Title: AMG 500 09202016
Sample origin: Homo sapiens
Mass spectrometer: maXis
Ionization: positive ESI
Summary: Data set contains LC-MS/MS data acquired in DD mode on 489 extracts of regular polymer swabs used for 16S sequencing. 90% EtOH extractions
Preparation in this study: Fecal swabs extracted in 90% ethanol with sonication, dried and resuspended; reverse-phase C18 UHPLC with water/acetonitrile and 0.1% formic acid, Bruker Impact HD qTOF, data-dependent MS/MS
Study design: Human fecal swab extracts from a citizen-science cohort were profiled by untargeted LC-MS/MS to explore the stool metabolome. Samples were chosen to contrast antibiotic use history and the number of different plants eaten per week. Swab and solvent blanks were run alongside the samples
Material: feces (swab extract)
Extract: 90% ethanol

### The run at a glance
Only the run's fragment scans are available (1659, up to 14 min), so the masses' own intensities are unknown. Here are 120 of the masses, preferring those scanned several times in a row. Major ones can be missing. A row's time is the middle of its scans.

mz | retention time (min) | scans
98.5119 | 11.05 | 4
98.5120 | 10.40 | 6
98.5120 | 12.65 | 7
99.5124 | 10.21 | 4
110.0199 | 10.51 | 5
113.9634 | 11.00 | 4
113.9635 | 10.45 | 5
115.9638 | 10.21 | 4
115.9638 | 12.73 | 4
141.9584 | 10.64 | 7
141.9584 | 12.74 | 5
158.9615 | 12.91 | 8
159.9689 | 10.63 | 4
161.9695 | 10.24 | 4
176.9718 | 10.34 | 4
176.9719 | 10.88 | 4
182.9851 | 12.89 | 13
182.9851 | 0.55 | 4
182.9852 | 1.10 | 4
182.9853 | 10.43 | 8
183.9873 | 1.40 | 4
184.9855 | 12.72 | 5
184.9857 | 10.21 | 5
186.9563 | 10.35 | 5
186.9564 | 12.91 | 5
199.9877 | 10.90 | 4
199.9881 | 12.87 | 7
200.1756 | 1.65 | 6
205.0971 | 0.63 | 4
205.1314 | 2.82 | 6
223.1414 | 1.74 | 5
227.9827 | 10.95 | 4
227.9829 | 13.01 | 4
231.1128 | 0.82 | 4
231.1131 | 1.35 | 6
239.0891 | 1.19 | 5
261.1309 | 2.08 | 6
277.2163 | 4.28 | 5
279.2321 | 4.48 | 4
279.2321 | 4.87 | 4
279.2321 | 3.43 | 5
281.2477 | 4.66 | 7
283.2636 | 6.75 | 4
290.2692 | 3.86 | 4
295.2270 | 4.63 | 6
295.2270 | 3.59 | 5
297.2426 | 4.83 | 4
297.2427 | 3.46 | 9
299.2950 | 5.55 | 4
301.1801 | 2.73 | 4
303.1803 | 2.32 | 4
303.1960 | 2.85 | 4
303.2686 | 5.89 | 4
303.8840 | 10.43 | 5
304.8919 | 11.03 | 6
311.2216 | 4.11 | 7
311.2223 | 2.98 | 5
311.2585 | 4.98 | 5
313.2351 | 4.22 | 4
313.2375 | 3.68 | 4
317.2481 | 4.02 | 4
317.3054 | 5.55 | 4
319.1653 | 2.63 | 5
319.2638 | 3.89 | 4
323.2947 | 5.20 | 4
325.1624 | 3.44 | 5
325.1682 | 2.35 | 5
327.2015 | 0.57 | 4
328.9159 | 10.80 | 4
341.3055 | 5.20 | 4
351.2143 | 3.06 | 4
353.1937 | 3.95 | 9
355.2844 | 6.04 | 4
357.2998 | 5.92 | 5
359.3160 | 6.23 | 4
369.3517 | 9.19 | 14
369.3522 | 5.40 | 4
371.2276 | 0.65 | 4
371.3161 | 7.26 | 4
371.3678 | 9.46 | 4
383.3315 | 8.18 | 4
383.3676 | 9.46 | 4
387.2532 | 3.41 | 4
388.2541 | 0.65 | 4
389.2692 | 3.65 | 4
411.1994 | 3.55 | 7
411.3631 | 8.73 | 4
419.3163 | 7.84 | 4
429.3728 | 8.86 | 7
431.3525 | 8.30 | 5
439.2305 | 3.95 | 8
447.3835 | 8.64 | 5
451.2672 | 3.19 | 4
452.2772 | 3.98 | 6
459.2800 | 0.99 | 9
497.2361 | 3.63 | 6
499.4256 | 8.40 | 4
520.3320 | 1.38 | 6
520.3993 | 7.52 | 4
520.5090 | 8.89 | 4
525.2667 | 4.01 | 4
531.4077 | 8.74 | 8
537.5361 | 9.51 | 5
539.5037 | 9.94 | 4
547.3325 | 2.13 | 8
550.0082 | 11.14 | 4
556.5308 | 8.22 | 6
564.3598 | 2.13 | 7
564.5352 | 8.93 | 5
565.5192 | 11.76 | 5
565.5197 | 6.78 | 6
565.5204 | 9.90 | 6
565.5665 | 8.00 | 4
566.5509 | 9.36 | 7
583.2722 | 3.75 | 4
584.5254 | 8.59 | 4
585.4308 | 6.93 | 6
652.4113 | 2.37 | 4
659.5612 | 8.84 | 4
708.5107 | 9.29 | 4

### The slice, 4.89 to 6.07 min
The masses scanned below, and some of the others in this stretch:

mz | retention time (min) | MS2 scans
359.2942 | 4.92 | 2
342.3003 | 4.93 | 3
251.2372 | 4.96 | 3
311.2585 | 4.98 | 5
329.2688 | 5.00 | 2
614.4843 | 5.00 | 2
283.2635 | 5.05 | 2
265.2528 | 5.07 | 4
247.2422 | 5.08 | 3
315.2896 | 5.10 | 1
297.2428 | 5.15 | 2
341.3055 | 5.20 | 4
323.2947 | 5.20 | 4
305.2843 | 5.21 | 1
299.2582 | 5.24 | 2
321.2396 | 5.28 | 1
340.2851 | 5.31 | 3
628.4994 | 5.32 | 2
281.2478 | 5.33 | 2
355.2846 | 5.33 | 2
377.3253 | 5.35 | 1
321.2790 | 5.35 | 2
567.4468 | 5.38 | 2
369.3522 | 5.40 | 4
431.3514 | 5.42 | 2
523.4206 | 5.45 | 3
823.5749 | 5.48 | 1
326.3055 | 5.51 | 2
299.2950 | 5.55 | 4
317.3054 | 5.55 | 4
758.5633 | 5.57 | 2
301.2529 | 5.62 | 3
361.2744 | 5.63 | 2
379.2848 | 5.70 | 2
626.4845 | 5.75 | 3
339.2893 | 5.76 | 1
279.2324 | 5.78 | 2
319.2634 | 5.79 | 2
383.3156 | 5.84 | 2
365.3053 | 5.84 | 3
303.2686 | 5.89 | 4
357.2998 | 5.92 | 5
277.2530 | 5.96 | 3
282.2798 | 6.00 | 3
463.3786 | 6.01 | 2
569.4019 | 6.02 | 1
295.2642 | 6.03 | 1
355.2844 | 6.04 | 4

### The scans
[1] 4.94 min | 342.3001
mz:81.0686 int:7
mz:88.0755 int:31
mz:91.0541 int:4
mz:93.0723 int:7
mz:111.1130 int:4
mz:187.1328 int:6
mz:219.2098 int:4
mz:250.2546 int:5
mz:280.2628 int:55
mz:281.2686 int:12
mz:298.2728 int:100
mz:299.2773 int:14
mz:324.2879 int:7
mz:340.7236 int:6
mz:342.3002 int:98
Likely formula C20H39NO3 ([M+H]+, ion C20H40NO3+). Confidence 0.82.
Fragment ions: 88.0755 C4H10NO+; 91.0541 C7H7+; 187.1328 C10H19O3+; 280.2628 C18H34NO+; 298.2728 C18H36NO2+; 342.3002 C20H40NO3+ precursor
Chance of each structure for C20H39NO3 [M+H]+: 4-(2-aminoethyl)-2-(1-hydroxyethyl)hexadec-9-enoic acid, CCCCCCC=CCCCCC(CCN)CC(C(=O)O)C(C)O, p=0.07; CCCCCCC=CCCCC(CCC(C(=O)O)C(C)O)CNC, p=0.05; something else, p=0.88

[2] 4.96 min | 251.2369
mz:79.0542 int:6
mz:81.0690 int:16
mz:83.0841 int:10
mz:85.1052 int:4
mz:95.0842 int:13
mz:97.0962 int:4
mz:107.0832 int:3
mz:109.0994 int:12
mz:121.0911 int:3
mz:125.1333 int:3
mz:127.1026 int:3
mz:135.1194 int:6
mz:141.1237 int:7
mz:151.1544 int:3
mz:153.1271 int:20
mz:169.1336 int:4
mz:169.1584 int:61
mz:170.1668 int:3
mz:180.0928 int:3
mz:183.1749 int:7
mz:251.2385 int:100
Mass differences fit C5H8 to 183.1749. By mass alone: 169.1584 C11H21O+, 153.1271 C10H17O+, 79.0542 C6H7+. Ranked ion formulas (unconfirmed): C17H31O+ 0.19.

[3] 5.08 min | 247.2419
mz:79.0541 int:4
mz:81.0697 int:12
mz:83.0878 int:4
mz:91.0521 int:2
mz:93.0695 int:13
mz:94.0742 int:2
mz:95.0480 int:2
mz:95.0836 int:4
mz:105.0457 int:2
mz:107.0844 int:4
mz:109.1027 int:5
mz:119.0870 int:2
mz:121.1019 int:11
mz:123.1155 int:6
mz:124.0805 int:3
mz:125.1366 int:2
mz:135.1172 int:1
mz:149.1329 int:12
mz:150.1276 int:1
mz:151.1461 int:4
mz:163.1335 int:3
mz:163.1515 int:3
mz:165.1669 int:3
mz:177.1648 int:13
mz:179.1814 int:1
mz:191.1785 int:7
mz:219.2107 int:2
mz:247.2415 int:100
Composition C18H31+; not identified further. Another ion of the same compound would help confirm this. Confidence 0.98.
Fragment ions: 79.0541 C6H7+; 81.0697 C6H9+; 93.0695 C7H9+; 107.0844 C8H11+; 121.1019 C9H13+; 135.1172 C10H15+; 149.1329 C11H17+; 191.1785 C14H23+; 219.2107 C16H27+; 247.2415 C18H31+ precursor

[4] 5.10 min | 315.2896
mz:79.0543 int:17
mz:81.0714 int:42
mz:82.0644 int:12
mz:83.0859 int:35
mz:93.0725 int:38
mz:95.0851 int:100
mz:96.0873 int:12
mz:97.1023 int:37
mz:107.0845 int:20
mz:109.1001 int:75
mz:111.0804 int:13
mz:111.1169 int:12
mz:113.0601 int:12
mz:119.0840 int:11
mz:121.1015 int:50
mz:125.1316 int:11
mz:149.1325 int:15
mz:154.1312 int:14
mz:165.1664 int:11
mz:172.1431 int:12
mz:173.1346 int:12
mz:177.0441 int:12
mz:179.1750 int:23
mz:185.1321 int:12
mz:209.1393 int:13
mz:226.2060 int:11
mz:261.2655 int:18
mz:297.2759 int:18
Best ion formula, uncertain: C19H39O3+. A better scan would help confirm this. Confidence 0.74.
Fragment ions: 79.0543 C6H7+; 83.0859 C6H11+; 95.0851 C7H11+; 107.0845 C8H11+; 109.1001 C8H13+; 111.0804 C7H11O+; 111.1169 C8H15+; 113.0601 C6H9O2+; 121.1015 C9H13+; 125.1316 C9H17+; 149.1325 C11H17+

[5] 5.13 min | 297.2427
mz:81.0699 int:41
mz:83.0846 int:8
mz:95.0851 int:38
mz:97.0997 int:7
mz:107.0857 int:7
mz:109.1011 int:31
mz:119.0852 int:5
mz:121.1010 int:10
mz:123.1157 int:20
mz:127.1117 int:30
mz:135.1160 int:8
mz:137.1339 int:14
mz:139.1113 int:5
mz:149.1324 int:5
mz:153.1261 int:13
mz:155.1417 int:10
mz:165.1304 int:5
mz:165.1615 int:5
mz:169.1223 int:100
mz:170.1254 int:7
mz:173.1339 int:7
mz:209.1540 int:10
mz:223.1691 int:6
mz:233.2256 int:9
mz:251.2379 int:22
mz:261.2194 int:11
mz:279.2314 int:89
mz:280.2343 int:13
Composition C18H33O3+; not identified further. Confidence 1.00.
Fragment ions: 81.0699 C6H9+; 83.0846 C6H11+; 95.0851 C7H11+; 107.0857 C8H11+; 109.1011 C8H13+; 119.0852 C9H11+; 121.1010 C9H13+; 123.1157 C9H15+; 127.1117 C8H15O+; 135.1160 C10H15+; 139.1113 C9H15O+; 149.1324 C11H17+; 169.1223 C10H17O2+; 209.1540 C13H21O2+; 223.1691 C14H23O2+; 233.2256 C17H29+; 279.2314 C18H31O2+

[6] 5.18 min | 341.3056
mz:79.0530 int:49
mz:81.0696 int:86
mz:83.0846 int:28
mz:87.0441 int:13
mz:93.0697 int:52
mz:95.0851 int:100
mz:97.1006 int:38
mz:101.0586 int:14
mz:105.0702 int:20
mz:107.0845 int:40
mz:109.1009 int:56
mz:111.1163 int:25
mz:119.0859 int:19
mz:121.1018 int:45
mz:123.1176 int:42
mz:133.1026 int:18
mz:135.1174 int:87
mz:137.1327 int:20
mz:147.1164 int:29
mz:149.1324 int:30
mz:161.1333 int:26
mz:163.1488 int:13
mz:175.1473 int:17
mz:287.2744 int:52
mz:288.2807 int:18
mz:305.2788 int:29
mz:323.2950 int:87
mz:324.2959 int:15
Likely formula C21H40O3 ([M+H]+, ion C21H41O3+). Confidence 0.98.
Fragment ions: 81.0696 C6H9+; 83.0846 C6H11+; 87.0441 C4H7O2+; 93.0697 C7H9+; 95.0851 C7H11+; 97.1006 C7H13+; 101.0586 C5H9O2+; 105.0702 C8H9+; 107.0845 C8H11+; 109.1009 C8H13+; 111.1163 C8H15+; 119.0859 C9H11+; 121.1018 C9H13+; 123.1176 C9H15+; 135.1174 C10H15+; 137.1327 C10H17+; 147.1164 C11H15+; 149.1324 C11H17+; 163.1488 C12H19+; 175.1473 C13H19+; 323.2950 C21H39O2+
Chance of each structure for C21H40O3 [M+H]+: henicosa-12,15-diene-1,2,4-triol, CCCCCC=CCC=CCCCCCCCC(O)CC(O)CO, p=0.27; henicosa-12,15-diene-1,2,3-triol, CCCCCC=CCC=CCCCCCCCCC(O)C(O)CO, p=0.05; something else, p=0.68

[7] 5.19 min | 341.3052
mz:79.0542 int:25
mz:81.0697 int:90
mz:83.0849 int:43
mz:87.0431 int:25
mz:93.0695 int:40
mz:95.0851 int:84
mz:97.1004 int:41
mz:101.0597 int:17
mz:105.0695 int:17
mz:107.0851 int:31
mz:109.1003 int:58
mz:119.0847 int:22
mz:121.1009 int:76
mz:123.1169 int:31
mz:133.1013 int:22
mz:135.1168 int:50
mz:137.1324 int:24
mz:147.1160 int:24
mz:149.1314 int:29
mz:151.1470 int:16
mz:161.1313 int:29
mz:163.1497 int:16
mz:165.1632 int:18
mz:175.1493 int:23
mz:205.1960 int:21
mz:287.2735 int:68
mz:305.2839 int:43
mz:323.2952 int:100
Likely formula C21H40O3 ([M+H]+, ion C21H41O3+). Confidence 0.98.
Fragment ions: 79.0542 C6H7+; 81.0697 C6H9+; 83.0849 C6H11+; 87.0431 C4H7O2+; 93.0695 C7H9+; 95.0851 C7H11+; 97.1004 C7H13+; 101.0597 C5H9O2+; 105.0695 C8H9+; 107.0851 C8H11+; 109.1003 C8H13+; 119.0847 C9H11+; 121.1009 C9H13+; 123.1169 C9H15+; 133.1013 C10H13+; 135.1168 C10H15+; 137.1324 C10H17+; 147.1160 C11H15+; 149.1314 C11H17+; 151.1470 C11H19+; 161.1313 C12H17+; 165.1632 C12H21+; 287.2735 C21H35+; 305.2839 C21H37O+
Chance of each structure for C21H40O3 [M+H]+: henicosa-12,15-diene-1,2,4-triol, CCCCCC=CCC=CCCCCCCCC(O)CC(O)CO, p=0.27; henicosa-12,15-diene-1,2,3-triol, CCCCCC=CCC=CCCCCCCCCC(O)C(O)CO, p=0.05; something else, p=0.68

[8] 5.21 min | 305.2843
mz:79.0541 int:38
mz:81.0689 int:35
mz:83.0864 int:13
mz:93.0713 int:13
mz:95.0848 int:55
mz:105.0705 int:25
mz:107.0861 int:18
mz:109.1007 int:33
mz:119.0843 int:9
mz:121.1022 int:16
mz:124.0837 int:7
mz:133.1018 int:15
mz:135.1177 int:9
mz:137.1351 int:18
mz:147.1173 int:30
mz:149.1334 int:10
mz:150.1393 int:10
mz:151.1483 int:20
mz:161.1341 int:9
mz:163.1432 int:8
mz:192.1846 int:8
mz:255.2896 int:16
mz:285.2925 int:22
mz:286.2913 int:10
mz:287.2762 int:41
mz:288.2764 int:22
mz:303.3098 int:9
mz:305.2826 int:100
Comes out with scan 6, and together they fit one molecule, C21H40O3, as [M+H]+ there and [M+H-2H2O]+ here. The ion is then C21H37O+.

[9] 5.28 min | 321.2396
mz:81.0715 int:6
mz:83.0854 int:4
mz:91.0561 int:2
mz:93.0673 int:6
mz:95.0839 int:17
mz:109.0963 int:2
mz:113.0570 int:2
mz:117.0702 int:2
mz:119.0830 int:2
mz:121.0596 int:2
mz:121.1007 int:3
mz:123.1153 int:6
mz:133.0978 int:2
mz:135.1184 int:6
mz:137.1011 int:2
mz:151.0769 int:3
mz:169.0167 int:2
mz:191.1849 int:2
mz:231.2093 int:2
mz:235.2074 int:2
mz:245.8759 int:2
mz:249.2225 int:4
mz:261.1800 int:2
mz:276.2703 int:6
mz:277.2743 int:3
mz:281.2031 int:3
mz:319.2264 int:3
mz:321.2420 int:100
By mass alone: 121.1007 C9H13+, 117.0702 C9H9+, 83.0854 C6H11+.

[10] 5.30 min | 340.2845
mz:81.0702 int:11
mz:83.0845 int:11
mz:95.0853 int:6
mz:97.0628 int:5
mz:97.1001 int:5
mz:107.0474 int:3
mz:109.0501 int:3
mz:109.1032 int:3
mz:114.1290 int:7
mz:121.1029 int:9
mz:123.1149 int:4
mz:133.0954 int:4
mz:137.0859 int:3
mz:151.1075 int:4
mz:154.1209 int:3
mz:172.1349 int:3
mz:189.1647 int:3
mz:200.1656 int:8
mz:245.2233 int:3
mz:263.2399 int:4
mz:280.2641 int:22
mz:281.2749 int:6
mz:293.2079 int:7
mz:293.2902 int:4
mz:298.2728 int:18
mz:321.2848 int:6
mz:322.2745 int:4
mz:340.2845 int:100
Composition C20H38NO3+; not identified further.

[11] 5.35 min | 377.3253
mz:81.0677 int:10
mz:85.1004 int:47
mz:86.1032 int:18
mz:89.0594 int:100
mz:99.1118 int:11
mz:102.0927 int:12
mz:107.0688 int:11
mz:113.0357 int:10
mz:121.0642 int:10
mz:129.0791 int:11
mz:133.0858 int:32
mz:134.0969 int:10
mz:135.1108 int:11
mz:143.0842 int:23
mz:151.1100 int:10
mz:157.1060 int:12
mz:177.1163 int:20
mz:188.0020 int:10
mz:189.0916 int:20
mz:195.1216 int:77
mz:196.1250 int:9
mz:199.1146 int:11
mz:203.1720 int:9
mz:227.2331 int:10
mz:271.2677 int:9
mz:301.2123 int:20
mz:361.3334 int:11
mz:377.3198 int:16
Likely formula C21H44O5 ([M+H]+, ion C21H45O5+). A better scan would help confirm this. Confidence 0.83.
Fragment ions: 85.1004 C6H13+; 121.0642 C8H9O+; 195.1216 C8H19O5+
Chance of each structure for C21H44O5 [M+H]+: 2-[2-[2-(2-tridecoxyethoxy)ethoxy]ethoxy]ethanol, CCCCCCCCCCCCCOCCOCCOCCOCCO, p=0.31; 2-[2-[2-[2-(11-methyldodecoxy)ethoxy]ethoxy]ethoxy]ethanol, CC(C)CCCCCCCCCCOCCOCCOCCOCCO, p=0.03; 2-[2-[2-(2-tridecan-7-yloxyethoxy)ethoxy]ethoxy]ethanol, CCCCCCC(CCCCCC)OCCOCCOCCOCCO, p=0.03; something else, p=0.63

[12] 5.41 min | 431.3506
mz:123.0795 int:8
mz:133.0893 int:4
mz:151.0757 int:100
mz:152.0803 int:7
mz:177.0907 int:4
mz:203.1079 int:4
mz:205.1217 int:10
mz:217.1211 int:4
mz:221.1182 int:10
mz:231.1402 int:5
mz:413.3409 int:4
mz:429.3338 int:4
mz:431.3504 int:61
Likely formula C28H46O3 ([M+H]+, ion C28H47O3+). Confidence 0.82. Likely class: Prenol lipids.
Fragment ions: 123.0795 C8H11O+; 151.0757 C9H11O2+; 177.0907 C11H13O2+; 205.1217 C13H17O2+; 217.1211 C14H17O2+; 413.3409 C28H45O2+; 431.3504 C28H47O3+ precursor
Chance of each structure for C28H46O3 [M+H]+: Cc1c(O)cc2c(c1C)OC(C)(C(=O)CCC(C)CCCC(C)CCCC(C)C)CC2 (in silico), p=0.08; Cc1c(O)cc2c(c1C)OC(C)(CCCC(C)CCCC(C)CCCC(C)C)CC2=O, p=0.04; something else, p=0.88

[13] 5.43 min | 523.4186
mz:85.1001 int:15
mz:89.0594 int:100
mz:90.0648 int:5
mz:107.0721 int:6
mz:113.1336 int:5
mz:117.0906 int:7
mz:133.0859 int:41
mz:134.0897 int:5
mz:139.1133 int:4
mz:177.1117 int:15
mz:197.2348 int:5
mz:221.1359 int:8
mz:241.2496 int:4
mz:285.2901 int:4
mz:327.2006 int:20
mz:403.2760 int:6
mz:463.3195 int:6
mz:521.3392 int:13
Likely formula C28H58O8 ([M+H]+, ion C28H59O8+). Confidence 0.89. Likely class: Organooxygen compounds. A better scan would help confirm this.
Fragment ions: 85.1001 C6H13+; 117.0906 C6H13O2+; 327.2006 C14H31O8+
Chance of each structure for C28H58O8 [M+H]+: CCCCCCCCCCCCCCOCCOCCOCCOCCOCCOCCOCCO, p=0.36; something else, p=0.64

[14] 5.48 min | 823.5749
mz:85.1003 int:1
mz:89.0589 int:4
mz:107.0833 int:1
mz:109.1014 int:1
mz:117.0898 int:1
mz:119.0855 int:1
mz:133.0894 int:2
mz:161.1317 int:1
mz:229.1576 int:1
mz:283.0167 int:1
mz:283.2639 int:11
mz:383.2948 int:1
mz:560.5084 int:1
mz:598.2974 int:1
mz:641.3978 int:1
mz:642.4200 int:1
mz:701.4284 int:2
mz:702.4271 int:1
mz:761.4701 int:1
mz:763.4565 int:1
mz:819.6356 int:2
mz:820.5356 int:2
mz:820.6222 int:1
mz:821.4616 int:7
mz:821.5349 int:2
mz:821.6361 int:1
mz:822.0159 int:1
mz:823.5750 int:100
By mass alone: 161.1317 C12H17+, 119.0855 C9H11+, 109.1014 C8H13+.

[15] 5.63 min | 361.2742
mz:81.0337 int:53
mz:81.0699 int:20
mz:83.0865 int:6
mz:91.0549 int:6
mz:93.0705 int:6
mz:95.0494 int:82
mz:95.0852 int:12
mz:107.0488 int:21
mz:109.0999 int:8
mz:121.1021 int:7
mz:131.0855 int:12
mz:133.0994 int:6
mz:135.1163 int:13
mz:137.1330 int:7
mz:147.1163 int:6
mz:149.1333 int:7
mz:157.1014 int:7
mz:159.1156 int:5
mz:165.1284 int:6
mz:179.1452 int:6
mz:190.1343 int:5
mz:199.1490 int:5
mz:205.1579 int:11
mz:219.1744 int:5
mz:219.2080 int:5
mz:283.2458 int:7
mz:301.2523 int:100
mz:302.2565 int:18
Best ion formula, uncertain: C23H37O3+. Confidence 0.78.
Fragment ions: 81.0337 C5H5O+; 81.0699 C6H9+; 91.0549 C7H7+; 93.0705 C7H9+; 95.0494 C6H7O+; 95.0852 C7H11+; 107.0488 C7H7O+; 131.0855 C10H11+; 135.1163 C10H15+; 137.1330 C10H17+; 147.1163 C11H15+; 149.1333 C11H17+; 157.1014 C12H13+; 159.1156 C12H15+; 205.1579 C14H21O+; 219.1744 C15H23O+; 301.2523 C21H33O+

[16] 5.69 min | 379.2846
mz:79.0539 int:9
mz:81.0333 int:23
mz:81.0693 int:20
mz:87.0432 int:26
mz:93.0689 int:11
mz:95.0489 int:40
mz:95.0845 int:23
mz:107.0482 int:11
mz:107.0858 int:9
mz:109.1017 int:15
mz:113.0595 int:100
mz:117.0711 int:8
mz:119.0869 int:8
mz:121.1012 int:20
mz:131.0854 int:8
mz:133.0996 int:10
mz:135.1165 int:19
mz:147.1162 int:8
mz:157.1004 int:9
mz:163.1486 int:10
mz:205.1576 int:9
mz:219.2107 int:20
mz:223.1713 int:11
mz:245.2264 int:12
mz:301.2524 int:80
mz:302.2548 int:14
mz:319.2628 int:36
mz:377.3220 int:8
Tentatively Persenone A, CCCCCC=CCC=CCCCCCC=CC(=O)CC(O)COC(C)=O or a related isomer (C23H38O4, [M+H]+). Confidence 0.51.
Fragment ions: 79.0539 C6H7+; 81.0333 C5H5O+; 81.0693 C6H9+; 87.0432 C4H7O2+; 93.0689 C7H9+; 95.0489 C6H7O+; 95.0845 C7H11+; 107.0482 C7H7O+; 107.0858 C8H11+; 109.1017 C8H13+; 113.0595 C6H9O2+; 121.1012 C9H13+; 131.0854 C10H11+; 135.1165 C10H15+; 147.1162 C11H15+; 157.1004 C12H13+; 163.1486 C12H19+; 205.1576 C14H21O+; 219.2107 C16H27+; 245.2264 C18H29+; 301.2524 C21H33O+; 319.2628 C21H35O2+

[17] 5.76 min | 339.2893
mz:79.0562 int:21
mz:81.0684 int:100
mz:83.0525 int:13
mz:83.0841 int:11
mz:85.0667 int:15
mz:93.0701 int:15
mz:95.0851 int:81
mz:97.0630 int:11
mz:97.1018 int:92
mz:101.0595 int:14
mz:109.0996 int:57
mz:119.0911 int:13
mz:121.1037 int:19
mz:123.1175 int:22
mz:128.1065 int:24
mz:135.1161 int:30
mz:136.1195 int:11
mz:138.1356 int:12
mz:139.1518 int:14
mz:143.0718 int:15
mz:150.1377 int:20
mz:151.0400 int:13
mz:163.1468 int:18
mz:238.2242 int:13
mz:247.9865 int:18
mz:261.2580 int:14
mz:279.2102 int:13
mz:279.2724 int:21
Composition C21H39O3+; not identified further.

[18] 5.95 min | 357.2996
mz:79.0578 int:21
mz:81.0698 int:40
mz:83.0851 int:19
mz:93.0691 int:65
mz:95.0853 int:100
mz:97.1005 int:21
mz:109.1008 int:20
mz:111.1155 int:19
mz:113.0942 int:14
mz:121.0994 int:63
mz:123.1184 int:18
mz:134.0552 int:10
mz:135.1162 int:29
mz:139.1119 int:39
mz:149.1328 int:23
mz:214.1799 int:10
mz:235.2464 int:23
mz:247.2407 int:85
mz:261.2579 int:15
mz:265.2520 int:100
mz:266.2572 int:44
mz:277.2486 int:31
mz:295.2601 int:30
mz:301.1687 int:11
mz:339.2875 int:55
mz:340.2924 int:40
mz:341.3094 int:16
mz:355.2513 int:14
Probably MG 18:1, C21H40O4, as [M+H]+.

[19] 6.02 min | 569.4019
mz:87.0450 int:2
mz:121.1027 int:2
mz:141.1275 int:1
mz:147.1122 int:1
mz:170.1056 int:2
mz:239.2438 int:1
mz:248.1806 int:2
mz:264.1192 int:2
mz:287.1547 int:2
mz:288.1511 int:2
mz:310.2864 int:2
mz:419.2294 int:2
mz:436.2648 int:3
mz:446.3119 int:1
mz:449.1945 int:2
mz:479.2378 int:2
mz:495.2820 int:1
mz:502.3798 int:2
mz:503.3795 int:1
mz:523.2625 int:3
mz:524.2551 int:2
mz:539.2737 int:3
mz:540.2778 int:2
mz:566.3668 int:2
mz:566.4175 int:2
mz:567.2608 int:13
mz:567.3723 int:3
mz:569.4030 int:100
Best ion formula, uncertain: C30H58NaO8+. Another ion of the same compound would help confirm this.

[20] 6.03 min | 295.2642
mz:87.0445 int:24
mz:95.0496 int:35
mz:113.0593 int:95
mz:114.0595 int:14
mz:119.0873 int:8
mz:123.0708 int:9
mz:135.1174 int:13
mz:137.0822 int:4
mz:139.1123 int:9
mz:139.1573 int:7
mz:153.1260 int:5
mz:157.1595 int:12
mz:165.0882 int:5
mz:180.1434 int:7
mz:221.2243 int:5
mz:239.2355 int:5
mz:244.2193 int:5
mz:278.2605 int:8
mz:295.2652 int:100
By mass alone: 113.0593 C6H9O2+, 87.0445 C4H7O2+.

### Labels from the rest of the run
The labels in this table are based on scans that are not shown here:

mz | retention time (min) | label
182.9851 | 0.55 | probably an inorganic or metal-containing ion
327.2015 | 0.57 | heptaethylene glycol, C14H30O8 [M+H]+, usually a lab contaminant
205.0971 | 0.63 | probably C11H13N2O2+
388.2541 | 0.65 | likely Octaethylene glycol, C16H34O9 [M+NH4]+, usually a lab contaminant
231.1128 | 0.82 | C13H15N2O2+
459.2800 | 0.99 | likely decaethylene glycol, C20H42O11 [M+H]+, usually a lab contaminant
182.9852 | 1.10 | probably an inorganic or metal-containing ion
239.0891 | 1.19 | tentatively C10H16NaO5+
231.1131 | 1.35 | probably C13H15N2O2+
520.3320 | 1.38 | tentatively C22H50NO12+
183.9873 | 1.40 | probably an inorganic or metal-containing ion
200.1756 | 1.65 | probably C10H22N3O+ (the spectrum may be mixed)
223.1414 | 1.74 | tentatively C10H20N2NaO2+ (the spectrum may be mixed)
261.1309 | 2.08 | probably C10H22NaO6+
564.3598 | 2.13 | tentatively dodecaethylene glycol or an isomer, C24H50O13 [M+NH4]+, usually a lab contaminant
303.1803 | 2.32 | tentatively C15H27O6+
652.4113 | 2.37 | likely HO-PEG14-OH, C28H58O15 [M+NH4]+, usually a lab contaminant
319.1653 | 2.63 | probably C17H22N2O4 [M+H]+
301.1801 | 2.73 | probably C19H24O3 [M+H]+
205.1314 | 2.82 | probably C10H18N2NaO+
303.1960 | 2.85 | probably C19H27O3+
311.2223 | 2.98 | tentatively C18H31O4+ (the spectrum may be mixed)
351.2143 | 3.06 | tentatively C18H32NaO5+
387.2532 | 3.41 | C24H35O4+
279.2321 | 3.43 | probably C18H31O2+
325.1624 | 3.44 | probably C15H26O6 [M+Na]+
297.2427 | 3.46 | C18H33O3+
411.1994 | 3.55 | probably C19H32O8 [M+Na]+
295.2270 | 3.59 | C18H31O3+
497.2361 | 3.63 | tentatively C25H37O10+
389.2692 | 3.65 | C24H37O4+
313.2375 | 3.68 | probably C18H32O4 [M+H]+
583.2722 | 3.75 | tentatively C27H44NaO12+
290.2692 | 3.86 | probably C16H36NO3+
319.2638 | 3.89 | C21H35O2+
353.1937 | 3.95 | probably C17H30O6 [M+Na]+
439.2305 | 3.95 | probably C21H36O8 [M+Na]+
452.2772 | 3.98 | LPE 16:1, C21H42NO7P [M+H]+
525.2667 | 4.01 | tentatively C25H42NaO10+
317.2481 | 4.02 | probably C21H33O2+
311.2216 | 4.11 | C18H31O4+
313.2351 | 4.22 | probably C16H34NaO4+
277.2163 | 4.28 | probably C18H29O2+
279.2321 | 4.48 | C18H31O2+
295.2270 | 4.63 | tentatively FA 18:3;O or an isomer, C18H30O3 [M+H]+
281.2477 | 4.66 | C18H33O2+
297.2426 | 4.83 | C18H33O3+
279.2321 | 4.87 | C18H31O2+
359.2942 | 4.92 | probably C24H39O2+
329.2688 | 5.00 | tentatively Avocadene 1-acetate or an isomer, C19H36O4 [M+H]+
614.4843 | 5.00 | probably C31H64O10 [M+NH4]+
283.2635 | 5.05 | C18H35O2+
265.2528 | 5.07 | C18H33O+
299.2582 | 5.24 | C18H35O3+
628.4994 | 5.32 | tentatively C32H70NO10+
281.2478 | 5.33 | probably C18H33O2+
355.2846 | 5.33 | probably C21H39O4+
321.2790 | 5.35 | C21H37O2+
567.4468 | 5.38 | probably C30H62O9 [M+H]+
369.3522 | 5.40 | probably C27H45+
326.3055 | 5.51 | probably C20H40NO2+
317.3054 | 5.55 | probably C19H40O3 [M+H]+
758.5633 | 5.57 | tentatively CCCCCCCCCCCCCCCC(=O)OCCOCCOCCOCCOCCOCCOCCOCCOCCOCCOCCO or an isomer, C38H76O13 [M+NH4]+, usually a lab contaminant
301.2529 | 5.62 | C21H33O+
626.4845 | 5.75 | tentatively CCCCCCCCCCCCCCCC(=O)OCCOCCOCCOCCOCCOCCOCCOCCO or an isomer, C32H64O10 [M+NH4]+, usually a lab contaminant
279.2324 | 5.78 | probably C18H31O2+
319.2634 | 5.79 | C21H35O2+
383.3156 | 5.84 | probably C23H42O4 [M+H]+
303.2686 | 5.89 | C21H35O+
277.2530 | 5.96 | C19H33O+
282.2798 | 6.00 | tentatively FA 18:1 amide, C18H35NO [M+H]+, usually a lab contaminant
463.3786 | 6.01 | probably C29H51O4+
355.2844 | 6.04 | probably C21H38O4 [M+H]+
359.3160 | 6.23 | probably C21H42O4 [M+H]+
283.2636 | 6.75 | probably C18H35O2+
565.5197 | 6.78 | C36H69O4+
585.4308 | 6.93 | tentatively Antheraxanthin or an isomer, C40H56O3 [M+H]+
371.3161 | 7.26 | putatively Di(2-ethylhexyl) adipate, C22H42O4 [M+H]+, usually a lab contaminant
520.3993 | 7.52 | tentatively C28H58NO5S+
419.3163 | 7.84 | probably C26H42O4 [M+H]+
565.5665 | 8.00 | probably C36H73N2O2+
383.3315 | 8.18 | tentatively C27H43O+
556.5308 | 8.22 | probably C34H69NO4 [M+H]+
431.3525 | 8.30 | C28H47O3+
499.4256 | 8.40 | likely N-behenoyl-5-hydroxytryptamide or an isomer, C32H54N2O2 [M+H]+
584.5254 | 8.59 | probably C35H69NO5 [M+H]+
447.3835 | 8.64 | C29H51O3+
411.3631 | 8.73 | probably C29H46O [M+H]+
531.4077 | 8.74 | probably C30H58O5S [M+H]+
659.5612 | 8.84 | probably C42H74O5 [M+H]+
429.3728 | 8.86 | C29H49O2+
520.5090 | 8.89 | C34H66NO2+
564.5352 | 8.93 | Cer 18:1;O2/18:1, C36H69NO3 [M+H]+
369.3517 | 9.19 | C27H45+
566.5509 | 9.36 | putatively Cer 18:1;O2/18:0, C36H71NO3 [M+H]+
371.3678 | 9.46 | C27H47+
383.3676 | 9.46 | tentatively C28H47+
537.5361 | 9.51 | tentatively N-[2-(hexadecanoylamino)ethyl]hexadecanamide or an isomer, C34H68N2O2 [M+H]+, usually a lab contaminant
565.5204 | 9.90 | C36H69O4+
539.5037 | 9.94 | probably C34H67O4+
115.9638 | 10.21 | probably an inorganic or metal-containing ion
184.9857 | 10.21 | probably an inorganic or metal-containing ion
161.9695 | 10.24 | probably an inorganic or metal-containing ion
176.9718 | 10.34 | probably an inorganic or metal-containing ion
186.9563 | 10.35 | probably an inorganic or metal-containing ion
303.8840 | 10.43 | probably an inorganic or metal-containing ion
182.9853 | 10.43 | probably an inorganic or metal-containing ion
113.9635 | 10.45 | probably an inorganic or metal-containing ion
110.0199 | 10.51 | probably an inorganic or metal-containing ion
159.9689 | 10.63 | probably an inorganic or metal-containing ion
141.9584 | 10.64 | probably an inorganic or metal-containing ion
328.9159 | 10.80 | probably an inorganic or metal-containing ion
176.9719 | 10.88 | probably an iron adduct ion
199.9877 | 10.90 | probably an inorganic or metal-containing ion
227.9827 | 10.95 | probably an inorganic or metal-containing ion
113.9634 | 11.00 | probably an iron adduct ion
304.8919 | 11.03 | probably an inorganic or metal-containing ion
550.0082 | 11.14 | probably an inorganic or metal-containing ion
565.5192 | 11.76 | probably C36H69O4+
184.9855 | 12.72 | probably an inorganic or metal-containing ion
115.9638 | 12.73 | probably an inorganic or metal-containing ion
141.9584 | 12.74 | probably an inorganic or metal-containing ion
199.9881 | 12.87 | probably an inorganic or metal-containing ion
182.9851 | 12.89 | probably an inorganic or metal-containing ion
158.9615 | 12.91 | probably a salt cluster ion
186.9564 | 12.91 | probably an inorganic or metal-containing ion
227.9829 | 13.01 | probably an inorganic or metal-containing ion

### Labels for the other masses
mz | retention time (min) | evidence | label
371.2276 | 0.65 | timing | probably [M+H]+ of the molecule that gives 388.2541 (likely Octaethylene glycol), usually a lab contaminant
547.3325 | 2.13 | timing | probably [M+H]+ of the molecule that gives 564.3598 (tentatively dodecaethylene glycol or an isomer), usually a lab contaminant
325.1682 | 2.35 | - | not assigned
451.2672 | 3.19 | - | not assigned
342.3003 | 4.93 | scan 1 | probably C20H39NO3 [M+H]+
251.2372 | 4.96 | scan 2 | not assigned
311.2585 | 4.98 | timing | probably [M+H-H2O]+ of the molecule that gives 329.2688 (tentatively Avocadene 1-acetate or an isomer)
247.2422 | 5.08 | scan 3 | probably C18H31+
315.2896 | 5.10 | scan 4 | tentatively C19H39O3+
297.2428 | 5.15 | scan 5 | C18H33O3+
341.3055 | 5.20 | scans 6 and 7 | probably C21H40O3 [M+H]+
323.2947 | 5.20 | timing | probably [M+H-H2O]+ of the molecule that gives 341.3055 (C21H40O3)
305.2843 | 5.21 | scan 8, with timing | probably [M+H-2H2O]+ of the molecule that gives 341.3055 (C21H40O3)
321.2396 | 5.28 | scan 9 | not assigned
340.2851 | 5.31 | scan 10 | probably C20H38NO3+
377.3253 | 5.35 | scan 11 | probably C21H44O5 [M+H]+
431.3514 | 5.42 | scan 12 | probably C28H46O3 [M+H]+
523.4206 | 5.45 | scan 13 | probably C28H58O8 [M+H]+
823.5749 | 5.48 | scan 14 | not assigned
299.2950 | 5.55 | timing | probably [M+H-H2O]+ of the molecule that gives 317.3054 (C19H40O3)
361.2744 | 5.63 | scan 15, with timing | probably [M+H-H2O]+ of the molecule that gives 379.2848 (tentatively Persenone A or an isomer)
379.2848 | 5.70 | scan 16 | tentatively Persenone A or an isomer, C23H38O4 [M+H]+
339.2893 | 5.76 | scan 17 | probably C21H39O3+
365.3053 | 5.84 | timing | probably [M+H-H2O]+ of the molecule that gives 383.3156 (C23H42O4)
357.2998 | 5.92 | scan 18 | likely MG 18:1, C21H40O4 [M+H]+
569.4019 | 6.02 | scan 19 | tentatively C30H58NaO8+
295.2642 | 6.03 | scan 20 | not assigned
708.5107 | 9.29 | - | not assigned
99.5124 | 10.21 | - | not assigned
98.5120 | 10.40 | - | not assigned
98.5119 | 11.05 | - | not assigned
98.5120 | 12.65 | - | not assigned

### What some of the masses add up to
- At 0.65 min, 2 masses probably come from one molecule, likely Octaethylene glycol (C16H34O9), usually a lab contaminant: 388.2541 [M+NH4]+ and 371.2276 [M+H]+.
- At 2.13 min, 2 masses probably come from one molecule, tentatively dodecaethylene glycol or an isomer (C24H50O13), usually a lab contaminant: 564.3598 [M+NH4]+ and 547.3325 [M+H]+.
- At 5.00 min, 2 masses probably come from one molecule, tentatively Avocadene 1-acetate or an isomer (C19H36O4): 329.2688 [M+H]+ and 311.2585 [M+H-H2O]+.
- At 5.20 min, 3 masses probably come from one molecule, C21H40O3: 341.3055 [M+H]+, 323.2947 [M+H-H2O]+ and 305.2843 [M+H-2H2O]+.
- At 5.55 min, 2 masses probably come from one molecule, C19H40O3: 317.3054 [M+H]+ and 299.2950 [M+H-H2O]+.
- At 5.70 min, 2 masses probably come from one molecule, tentatively Persenone A or an isomer (C23H38O4): 379.2848 [M+H]+ and 361.2744 [M+H-H2O]+.
- At 5.84 min, 2 masses probably come from one molecule, C23H42O4: 383.3156 [M+H]+ and 365.3053 [M+H-H2O]+.